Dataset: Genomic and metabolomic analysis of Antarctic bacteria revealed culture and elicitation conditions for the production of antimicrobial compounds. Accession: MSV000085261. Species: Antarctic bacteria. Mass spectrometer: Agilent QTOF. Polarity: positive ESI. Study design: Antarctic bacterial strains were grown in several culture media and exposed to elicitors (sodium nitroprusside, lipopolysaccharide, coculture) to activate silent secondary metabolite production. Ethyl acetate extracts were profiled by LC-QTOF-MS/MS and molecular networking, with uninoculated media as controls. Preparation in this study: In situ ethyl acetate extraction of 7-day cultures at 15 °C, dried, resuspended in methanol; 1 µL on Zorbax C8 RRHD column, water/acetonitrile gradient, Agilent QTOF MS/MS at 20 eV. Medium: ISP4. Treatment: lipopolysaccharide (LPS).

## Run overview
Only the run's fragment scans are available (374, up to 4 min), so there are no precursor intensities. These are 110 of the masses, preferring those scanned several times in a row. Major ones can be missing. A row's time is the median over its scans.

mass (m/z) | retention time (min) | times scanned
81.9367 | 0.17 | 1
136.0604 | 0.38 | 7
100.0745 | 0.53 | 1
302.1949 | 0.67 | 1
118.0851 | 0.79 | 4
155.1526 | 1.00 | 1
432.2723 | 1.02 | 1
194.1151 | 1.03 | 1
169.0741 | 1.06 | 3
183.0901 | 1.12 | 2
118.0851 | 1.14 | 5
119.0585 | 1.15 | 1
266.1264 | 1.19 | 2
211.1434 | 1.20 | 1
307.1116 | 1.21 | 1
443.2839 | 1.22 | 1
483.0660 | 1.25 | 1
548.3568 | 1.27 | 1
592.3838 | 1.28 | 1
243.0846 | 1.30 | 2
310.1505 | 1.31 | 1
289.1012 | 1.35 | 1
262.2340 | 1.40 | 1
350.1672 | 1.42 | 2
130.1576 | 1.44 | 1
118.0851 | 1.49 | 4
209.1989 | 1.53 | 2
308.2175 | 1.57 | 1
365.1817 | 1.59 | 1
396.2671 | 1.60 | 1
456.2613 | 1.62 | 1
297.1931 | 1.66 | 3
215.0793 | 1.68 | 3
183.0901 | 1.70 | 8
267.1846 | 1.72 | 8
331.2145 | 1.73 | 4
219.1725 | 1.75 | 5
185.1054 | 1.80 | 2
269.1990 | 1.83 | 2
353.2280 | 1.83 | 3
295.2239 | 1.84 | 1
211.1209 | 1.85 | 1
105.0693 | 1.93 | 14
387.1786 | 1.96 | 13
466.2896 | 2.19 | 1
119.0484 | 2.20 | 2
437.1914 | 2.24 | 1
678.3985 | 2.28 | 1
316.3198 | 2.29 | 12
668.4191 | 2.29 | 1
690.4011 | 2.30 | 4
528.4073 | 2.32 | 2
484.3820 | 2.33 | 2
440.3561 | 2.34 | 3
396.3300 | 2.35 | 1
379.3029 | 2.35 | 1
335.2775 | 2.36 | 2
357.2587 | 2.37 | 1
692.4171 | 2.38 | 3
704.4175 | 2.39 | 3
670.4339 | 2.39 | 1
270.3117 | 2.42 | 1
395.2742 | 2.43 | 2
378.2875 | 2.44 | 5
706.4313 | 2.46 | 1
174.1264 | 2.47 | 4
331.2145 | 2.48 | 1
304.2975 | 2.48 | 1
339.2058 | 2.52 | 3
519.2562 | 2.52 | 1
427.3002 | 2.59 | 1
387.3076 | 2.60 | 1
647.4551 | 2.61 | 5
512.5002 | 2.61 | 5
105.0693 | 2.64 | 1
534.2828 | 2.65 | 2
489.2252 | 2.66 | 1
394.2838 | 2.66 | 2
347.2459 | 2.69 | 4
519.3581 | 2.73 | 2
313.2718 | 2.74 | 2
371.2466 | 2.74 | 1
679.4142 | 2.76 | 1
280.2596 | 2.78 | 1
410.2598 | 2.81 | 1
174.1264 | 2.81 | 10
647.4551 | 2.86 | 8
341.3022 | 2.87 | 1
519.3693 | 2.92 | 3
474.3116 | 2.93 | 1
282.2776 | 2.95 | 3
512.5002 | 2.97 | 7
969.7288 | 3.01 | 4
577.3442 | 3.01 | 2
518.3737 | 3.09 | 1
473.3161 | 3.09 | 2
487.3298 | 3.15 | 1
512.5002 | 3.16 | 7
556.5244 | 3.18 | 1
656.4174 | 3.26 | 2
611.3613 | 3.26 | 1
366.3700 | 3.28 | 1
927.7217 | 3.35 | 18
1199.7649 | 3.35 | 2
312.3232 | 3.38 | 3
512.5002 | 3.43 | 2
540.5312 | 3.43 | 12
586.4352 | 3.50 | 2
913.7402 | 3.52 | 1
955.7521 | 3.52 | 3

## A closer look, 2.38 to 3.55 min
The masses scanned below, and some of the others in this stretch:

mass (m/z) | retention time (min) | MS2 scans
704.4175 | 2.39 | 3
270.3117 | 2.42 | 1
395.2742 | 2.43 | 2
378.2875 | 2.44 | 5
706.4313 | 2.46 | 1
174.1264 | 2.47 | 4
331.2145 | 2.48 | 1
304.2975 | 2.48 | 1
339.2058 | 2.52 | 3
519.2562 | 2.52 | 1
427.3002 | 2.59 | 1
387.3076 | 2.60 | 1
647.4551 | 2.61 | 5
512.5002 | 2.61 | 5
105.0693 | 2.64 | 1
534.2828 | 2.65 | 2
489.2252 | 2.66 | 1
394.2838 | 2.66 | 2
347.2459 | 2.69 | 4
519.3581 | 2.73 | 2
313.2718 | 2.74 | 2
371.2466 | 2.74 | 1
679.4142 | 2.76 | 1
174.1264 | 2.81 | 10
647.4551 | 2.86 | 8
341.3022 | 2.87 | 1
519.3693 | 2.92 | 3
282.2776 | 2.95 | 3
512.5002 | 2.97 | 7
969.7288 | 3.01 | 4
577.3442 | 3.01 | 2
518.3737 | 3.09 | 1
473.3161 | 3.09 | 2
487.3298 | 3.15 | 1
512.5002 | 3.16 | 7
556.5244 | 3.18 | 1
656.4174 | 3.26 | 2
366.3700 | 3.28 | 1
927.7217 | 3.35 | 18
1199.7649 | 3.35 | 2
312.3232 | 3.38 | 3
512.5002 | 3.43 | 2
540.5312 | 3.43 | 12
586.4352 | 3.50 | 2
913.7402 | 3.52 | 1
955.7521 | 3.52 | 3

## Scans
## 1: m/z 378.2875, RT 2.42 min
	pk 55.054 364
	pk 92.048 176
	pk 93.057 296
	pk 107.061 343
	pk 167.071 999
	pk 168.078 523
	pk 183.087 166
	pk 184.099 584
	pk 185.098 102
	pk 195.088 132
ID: By mass alone: 55.054 C4H7+.

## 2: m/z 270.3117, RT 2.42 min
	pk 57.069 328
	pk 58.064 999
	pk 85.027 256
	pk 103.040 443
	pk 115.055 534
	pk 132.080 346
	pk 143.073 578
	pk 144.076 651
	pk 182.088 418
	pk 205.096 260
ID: Ion formula C18H40N+; adduct and structure open. A better scan would help confirm this. Some main peaks are unassigned, so the spectrum may be mixed.

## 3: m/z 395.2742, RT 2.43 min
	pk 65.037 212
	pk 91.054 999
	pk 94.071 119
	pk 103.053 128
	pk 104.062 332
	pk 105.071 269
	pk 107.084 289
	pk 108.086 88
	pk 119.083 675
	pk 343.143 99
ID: Ion formula probably C23H39O5+. A better scan would help confirm this. Confidence 0.77.
Ranked candidates for C23H38O5 [M+H]+:
  Gemeprost, CCCCC(C)(C)C(O)C=CC1C(O)CC(=O)C1CCCCC=CC(=O)OC: 26%
  not listed: 74%
Peaks:
  107.084 = C8H11+
  103.053 = C8H7+
  91.054 = C7H7+
  65.037 = C5H5+

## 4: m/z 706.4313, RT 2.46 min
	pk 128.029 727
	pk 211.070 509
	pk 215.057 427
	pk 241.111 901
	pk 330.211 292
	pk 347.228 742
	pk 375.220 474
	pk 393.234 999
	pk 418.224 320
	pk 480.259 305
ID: Ion C34H61N5NaO9+, likely [M+Na]+ of C34H61N5O9; structure open. Another ion of the same compound would help confirm this. Confidence 0.83.

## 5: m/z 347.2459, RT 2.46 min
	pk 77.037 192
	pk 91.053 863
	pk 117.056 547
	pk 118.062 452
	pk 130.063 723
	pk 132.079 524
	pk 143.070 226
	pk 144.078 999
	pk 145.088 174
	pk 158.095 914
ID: Ion formula probably C24H31N2+. Confidence 0.57.
Ranked candidates for C24H30N2 [M+H]+:
  CC1=CC(C)(C)Nc2ccc(C3(C)CC(C)(C)Nc4ccccc43)cc21: 16%
  not listed: 84%
Peaks:
  158.095 = C11H12N+ (C13H19N lost)
  132.079 = C9H10N+
  130.063 = C9H8N+
  91.053 = C7H7+

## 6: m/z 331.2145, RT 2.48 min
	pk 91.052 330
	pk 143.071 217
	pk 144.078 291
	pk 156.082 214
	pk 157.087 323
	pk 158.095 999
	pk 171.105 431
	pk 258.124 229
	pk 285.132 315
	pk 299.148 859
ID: Tentatively CN1C(=CC2=[N+](C)c3ccccc3C2(C)C)C(C)(C)c2ccccc21 (C23H27N2, [M]+). Some main peaks are unassigned, so the spectrum may be mixed.

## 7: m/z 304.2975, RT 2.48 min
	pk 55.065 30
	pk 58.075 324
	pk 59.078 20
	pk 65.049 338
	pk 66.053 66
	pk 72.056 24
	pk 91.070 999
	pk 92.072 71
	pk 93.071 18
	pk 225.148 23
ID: Ion formula C21H38N+; adduct and structure open. Some main peaks are unassigned, so the spectrum may be mixed.

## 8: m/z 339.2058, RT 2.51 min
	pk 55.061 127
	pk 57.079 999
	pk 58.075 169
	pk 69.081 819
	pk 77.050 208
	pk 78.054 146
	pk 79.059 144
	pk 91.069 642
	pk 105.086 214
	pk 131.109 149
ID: Ion formula probably C21H27N2O2+. A better scan would help confirm this. Some main peaks are unassigned, so the spectrum may be mixed.

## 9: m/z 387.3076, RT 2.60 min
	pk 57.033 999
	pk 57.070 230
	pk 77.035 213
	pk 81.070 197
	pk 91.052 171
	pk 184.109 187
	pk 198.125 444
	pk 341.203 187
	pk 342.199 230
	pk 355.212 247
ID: Ion C22H43O5+, likely [M+H]+ of C22H42O5; structure open. A better scan would help confirm this. Confidence 0.88.
Peaks:
  81.070 = C6H9+
  57.070 = C4H9+
  57.033 = C3H5O+

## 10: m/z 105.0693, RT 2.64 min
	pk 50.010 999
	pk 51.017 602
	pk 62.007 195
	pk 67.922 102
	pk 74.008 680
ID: Ion formula C8H9+; adduct and structure open. Some main peaks are unassigned, so the spectrum may be mixed.

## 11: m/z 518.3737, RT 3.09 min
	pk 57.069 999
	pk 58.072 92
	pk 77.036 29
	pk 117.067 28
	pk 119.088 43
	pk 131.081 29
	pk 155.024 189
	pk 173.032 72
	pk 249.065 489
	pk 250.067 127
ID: Ion C31H53NO3P+, likely [M+NH4]+ of C31H49O3P; structure open. Confidence 0.85. Likely class: Benzene and substituted derivatives.
Peaks:
  249.065 = C13H14O3P+
  57.069 = C4H9+

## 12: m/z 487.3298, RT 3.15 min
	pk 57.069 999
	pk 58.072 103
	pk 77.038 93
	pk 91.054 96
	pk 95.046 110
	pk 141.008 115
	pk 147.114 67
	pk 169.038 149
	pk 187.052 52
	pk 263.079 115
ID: Ion formula C30H48O3P+; adduct and structure open. A better scan would help confirm this. Confidence 0.93.
Peaks:
  91.054 = C7H7+
  77.038 = C6H5+
  57.069 = C4H9+

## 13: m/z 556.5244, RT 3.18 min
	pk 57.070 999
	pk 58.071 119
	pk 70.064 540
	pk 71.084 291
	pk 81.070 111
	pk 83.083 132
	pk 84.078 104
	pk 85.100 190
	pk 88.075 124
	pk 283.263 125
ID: Ion formula probably C34H70NO4+. Confidence 0.68.
Peaks:
  283.263 = C18H35O2+
  85.100 = C6H13+
  81.070 = C6H9+
  71.084 = C5H11+
  57.070 = C4H9+

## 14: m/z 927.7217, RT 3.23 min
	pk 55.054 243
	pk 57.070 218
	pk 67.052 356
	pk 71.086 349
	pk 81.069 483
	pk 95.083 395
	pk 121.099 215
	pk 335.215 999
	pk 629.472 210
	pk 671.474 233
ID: Ion formula probably C55H100NaO9+. A better scan would help confirm this. Confidence 0.78.
Peaks:
  71.086 = C5H11+
  57.070 = C4H9+
  55.054 = C4H7+

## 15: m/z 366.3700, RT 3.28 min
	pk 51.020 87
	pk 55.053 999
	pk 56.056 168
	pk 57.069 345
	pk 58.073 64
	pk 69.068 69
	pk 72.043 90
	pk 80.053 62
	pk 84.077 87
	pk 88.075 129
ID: Candidate ion formulas, none certain: C24H48NO+ 0.62. Top candidate: [M+H]+ of C24H47NO. Assuming C24H48NO+: assigned product ions: 88.075 C4H10NO+, 72.043 C3H6NO+, 57.069 C4H9+, 55.053 C4H7+.

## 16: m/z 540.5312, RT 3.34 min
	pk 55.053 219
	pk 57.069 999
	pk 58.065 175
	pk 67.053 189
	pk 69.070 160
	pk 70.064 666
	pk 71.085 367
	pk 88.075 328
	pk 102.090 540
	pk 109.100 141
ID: Candidate ion formulas, none certain: C34H70NO3+ 0.72. Top candidate: [M+H]+ of C34H69NO3. Assuming C34H70NO3+: assigned ions: 109.100 C8H13+, 102.090 C5H12NO+, 88.075 C4H10NO+, 71.085 C5H11+, 70.064 C4H8N+, 69.070 C5H9+, 67.053 C5H7+, 58.065 C3H8N+, 57.069 C4H9+, 55.053 C4H7+.

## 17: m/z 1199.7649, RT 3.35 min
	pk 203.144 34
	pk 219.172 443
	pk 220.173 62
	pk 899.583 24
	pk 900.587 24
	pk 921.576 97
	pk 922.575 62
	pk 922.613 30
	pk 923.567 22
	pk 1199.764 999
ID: Likely Antioxidant 1010, CC(C)(C)c1cc(CCC(=O)OCC(COC(=O)CCc2cc(C(C)(C)C)c(O)c(C(C)(C)C)c2)(COC(=O)CCc2cc(C(C)(C)C)c(O)c(C(C)(C)C)c2)COC(=O)CCc2cc(C(C)(C)C)c(O)c(C(C)(C)C)c2)cc(C(C)(C)C)c1O (C73H108O12, [M+Na]+). Confidence 0.88. Likely class: Carboxylic acids and derivatives.
Ranked candidates for C73H108O12 [M+Na]+:
  Antioxidant 1010, CC(C)(C)c1cc(CCC(=O)OCC(COC(=O)CCc2cc(C(C)(C)C)c(O)c(C(C)(C)C)c2)(COC(=O)CCc2cc(C(C)(C)C)c(O)c(C(C)(C)C)c2)COC(=O)CCc2cc(C(C)(C)C)c(O)c(C(C)(C)C)c2)cc(C(C)(C)C)c1O: 88%
  not listed: 12%
Peaks:
  1199.764 = C73H108NaO12+ (precursor)
  203.144 = C14H19O+

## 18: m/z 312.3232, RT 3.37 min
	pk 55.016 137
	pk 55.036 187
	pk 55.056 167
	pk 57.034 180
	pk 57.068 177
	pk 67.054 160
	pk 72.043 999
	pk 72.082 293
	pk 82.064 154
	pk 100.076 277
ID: Ion C20H42NO+, likely [M+H]+ of C20H41NO; structure open. Confidence 0.89.
Peaks:
  100.076 = C5H10NO+
  82.064 = C5H8N+
  72.082 = C4H10N+
  72.043 = C3H6NO+
  67.054 = C5H7+
  57.068 = C4H9+
  57.034 = C3H5O+
  55.056 = C4H7+

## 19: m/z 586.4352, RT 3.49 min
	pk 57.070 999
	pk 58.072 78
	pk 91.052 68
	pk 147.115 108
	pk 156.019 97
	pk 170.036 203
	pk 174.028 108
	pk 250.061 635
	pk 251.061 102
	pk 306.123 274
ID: Ion formula probably C36H61NO3P+. Confidence 0.54.
Peaks:
  306.123 = C16H21NO3P+
  250.061 = C12H13NO3P+
  147.115 = C11H15+
  57.070 = C4H9+

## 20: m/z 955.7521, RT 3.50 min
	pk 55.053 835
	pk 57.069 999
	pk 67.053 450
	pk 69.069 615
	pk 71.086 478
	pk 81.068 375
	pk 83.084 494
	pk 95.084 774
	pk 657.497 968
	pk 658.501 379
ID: Ion C57H104NaO9+, likely [M+Na]+ of C57H104O9; structure open. Confidence 0.75. Likely class: Glycerolipids. A better scan would help confirm this.
Peaks:
  657.497 = C37H69O9+
  83.084 = C6H11+
  71.086 = C5H11+
  69.069 = C5H9+
  57.069 = C4H9+
  55.053 = C4H7+

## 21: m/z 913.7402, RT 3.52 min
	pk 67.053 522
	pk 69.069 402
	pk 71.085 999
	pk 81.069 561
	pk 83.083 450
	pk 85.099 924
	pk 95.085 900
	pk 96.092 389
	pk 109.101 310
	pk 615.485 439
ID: Ion formula probably C55H102NaO8+.
Peaks:
  615.485 = C35H67O8+
  109.101 = C8H13+
  95.085 = C7H11+
  81.069 = C6H9+
  71.085 = C5H11+
  69.069 = C5H9+

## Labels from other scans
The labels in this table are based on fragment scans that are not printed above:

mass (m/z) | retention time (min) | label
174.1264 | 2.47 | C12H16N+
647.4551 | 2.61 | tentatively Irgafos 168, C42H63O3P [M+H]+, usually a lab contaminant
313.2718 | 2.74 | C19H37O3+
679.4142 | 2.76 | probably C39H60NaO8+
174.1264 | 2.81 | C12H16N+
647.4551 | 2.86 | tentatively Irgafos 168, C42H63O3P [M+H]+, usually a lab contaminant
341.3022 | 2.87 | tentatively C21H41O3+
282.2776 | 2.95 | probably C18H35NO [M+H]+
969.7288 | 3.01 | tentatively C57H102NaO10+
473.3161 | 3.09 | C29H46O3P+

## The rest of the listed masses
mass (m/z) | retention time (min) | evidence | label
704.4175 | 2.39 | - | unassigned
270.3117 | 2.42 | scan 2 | probably C18H40N+ (the spectrum may be mixed)
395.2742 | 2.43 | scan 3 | tentatively C23H39O5+
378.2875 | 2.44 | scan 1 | unassigned
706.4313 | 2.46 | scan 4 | probably C34H61N5O9 [M+Na]+
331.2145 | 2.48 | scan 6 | tentatively CN1C(=CC2=[N+](C)c3ccccc3C2(C)C)C(C)(C)c2ccccc21, C23H27N2 [M]+ (the spectrum may be mixed), usually a lab contaminant
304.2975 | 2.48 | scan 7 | probably C21H38N+ (the spectrum may be mixed)
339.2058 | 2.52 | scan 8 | tentatively C21H27N2O2+ (the spectrum may be mixed)
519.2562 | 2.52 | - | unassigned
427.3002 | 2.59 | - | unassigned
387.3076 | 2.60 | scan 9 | probably C22H42O5 [M+H]+
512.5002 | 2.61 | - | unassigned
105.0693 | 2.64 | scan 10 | probably C8H9+ (the spectrum may be mixed)
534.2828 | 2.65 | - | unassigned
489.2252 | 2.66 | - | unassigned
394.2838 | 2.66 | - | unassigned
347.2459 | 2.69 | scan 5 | tentatively C24H31N2+
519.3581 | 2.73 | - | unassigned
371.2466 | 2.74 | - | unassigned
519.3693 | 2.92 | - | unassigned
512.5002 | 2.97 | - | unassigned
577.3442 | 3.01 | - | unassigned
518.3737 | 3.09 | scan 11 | probably C31H49O3P [M+NH4]+
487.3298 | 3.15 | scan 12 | probably C30H48O3P+
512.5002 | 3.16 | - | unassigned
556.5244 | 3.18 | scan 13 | tentatively C34H70NO4+
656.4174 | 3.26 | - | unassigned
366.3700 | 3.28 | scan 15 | unassigned
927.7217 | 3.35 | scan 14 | tentatively C55H100NaO9+
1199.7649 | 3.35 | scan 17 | likely Antioxidant 1010, C73H108O12 [M+Na]+, usually a lab contaminant
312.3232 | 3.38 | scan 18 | probably C20H41NO [M+H]+
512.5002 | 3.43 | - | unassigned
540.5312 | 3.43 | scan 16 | unassigned
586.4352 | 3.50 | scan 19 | tentatively C36H61NO3P+
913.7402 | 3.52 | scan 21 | tentatively C55H102NaO8+
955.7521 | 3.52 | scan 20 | probably C57H104O9 [M+Na]+